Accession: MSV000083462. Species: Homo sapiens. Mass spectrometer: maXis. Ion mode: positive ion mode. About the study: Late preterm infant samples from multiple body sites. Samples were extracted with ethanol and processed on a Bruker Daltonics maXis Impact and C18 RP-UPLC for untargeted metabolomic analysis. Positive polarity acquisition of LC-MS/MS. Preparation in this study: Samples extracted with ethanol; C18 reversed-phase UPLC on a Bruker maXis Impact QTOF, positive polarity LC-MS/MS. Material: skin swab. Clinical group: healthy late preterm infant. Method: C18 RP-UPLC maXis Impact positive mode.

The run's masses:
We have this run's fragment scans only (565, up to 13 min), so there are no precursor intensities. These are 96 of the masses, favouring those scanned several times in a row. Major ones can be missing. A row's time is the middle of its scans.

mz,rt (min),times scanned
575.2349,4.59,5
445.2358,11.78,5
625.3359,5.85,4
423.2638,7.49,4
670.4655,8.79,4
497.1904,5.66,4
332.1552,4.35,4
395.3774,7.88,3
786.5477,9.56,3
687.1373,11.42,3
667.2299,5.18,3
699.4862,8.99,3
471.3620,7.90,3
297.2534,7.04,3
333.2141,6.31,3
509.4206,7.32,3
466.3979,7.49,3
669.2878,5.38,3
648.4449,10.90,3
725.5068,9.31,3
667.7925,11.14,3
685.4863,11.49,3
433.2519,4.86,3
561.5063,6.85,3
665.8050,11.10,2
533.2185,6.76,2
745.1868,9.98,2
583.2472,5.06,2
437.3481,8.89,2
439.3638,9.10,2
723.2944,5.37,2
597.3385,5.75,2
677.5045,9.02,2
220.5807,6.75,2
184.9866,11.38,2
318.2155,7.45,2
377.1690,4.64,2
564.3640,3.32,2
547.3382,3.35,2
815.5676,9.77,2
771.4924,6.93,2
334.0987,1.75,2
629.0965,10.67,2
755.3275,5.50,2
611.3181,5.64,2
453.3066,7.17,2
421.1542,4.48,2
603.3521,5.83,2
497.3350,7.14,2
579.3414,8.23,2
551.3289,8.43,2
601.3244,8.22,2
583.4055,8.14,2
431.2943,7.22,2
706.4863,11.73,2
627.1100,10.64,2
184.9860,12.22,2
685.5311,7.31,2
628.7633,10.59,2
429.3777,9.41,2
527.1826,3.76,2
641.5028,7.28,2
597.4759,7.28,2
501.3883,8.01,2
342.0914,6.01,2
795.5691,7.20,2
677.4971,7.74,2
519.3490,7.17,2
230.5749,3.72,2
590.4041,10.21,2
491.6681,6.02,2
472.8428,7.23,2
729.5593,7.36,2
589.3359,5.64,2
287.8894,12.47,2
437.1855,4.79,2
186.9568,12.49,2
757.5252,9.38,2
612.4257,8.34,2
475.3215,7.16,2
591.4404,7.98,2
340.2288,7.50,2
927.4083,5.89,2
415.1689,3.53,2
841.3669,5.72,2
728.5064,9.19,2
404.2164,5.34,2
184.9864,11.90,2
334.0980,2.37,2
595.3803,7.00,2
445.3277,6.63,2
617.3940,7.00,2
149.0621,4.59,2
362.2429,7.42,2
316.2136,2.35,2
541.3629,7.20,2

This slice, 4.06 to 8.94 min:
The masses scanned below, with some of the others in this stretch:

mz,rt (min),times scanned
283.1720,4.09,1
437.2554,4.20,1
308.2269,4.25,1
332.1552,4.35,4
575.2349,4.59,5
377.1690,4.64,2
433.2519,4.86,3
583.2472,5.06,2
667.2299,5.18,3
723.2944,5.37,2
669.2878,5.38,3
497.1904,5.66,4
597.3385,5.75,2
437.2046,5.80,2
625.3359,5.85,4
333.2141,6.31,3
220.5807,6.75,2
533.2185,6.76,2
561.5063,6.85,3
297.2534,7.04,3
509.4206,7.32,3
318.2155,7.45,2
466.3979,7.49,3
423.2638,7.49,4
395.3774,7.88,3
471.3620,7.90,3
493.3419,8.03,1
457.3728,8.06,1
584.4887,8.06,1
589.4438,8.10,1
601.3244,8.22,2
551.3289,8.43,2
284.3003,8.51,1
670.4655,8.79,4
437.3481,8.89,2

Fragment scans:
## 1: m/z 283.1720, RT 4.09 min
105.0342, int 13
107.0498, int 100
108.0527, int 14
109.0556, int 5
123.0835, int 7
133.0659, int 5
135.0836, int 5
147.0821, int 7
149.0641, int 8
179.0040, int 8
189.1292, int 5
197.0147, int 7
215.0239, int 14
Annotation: Tentative composition C19H23O2+. A better scan would help confirm this. Confidence 0.74.
Peak assignments:
189.1292 C13H17O+ (C6H6O lost)
147.0821 C10H11O+
133.0659 C9H9O+
107.0498 C7H7O+
105.0342 C7H5O+

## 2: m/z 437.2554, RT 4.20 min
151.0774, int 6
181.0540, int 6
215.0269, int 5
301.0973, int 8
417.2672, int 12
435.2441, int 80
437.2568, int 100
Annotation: Tentative composition C22H38NaO7+. A better scan would help confirm this.

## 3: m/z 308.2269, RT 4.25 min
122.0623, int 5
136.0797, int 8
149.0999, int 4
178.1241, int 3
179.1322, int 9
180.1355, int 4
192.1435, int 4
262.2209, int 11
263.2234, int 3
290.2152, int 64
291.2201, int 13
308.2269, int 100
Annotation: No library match. Candidate ion formulas, none certain: C15H34NO3S+, score 0.09. Neutral losses: H2O to 290.2152, CH2O2 to 262.2209.

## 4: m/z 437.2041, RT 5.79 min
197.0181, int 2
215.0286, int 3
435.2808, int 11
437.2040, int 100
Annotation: Ion formula C23H30N2NaO5+; adduct and structure open. Another ion of the same compound would help confirm this.

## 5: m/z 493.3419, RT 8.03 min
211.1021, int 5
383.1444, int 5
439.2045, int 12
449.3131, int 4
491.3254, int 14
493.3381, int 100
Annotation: Tentative composition C29H46N2NaO3+. Another ion of the same compound would help confirm this.

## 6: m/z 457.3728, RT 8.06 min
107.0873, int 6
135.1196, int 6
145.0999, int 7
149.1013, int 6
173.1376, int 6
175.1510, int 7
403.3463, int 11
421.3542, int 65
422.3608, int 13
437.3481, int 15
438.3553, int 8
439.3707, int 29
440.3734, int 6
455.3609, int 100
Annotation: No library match. No confident formula. Neutral losses: 2 H2O to 421.3542. Low-mass fragments fit 107.0873 C8H11+.

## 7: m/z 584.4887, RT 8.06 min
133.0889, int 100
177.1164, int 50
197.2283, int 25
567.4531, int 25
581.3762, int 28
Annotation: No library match. Candidate ion formulas, none certain: C34H66NO6+, score 0.31.

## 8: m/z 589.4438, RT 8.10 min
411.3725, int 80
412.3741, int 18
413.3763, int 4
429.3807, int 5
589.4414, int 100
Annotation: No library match. Candidate ion formulas, none certain: C31H61N2O8+, score 0.09.

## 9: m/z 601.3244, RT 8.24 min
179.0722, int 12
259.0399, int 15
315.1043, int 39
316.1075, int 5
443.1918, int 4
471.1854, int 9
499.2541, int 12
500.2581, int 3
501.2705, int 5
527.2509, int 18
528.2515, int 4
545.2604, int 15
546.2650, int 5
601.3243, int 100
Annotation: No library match. Candidate ion formulas, none certain: C30H49O12+, score 0.17. Neutral losses: C4H8 to 545.2604.

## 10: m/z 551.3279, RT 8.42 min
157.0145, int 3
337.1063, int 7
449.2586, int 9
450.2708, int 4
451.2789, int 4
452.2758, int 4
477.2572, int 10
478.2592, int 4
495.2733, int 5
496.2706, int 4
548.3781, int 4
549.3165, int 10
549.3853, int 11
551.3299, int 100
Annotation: Ion C33H44FN2O4+, likely [M+H]+ of C33H43FN2O4; structure open. A better scan would help confirm this. Confidence 0.71.
Peak assignments:
551.3299 C33H44FN2O4+ (precursor)
477.2572 C29H34FN2O3+ (C4H10O lost)
Chance of each structure for C33H43FN2O4 [M+H]+:
0.27 Cc1nc2c(cc(C3CCC(C)(C)CC3)n2C)c(-c2cc(F)c3c(c2C)CCCO3)c1C(OC(C)(C)C)C(=O)O
0.73 not listed

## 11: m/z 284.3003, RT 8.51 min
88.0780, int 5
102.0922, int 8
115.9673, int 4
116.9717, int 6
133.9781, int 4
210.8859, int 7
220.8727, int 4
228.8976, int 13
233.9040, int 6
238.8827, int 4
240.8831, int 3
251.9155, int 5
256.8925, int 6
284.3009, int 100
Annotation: Reads as inorganic or metal-containing ion. Confidence 0.80.

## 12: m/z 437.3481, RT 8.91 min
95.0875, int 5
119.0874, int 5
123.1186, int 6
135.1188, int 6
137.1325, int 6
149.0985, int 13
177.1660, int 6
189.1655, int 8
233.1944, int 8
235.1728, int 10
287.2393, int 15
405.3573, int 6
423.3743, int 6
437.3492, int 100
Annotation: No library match. No confident formula. Low-mass fragments fit 135.1188 C10H15+, 123.1186 C9H15+, 95.0875 C7H11+.

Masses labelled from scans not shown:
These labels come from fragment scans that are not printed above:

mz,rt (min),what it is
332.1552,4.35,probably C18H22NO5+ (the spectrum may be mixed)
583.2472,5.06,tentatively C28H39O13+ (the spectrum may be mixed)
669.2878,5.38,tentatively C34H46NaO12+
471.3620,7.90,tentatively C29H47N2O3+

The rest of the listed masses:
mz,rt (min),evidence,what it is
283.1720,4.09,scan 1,tentatively C19H23O2+
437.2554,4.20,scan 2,tentatively C22H38NaO7+
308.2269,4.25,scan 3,unassigned
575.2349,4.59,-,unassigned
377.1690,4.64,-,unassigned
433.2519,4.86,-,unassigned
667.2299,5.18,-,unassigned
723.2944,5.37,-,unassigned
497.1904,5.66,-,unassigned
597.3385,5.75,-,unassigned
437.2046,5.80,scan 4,probably C23H30N2NaO5+
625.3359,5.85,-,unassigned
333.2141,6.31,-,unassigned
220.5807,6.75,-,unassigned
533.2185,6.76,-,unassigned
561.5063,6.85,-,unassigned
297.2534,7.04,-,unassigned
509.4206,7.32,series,"probably an ethoxylated polymer, in a series 44.026 Da apart in neutral mass"
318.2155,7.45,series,"probably an ethoxylated polymer, in a series 44.026 Da apart in neutral mass"
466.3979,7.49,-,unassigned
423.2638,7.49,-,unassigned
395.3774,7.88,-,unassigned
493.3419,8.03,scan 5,tentatively C29H46N2NaO3+
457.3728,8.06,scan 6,unassigned
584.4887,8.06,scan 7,unassigned
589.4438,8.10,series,"probably an ethoxylated polymer, in a series 44.026 Da apart in neutral mass"
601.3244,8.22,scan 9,unassigned
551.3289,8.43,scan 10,probably C33H43FN2O4 [M+H]+
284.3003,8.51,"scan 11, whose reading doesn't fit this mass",unassigned
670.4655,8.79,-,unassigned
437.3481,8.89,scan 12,unassigned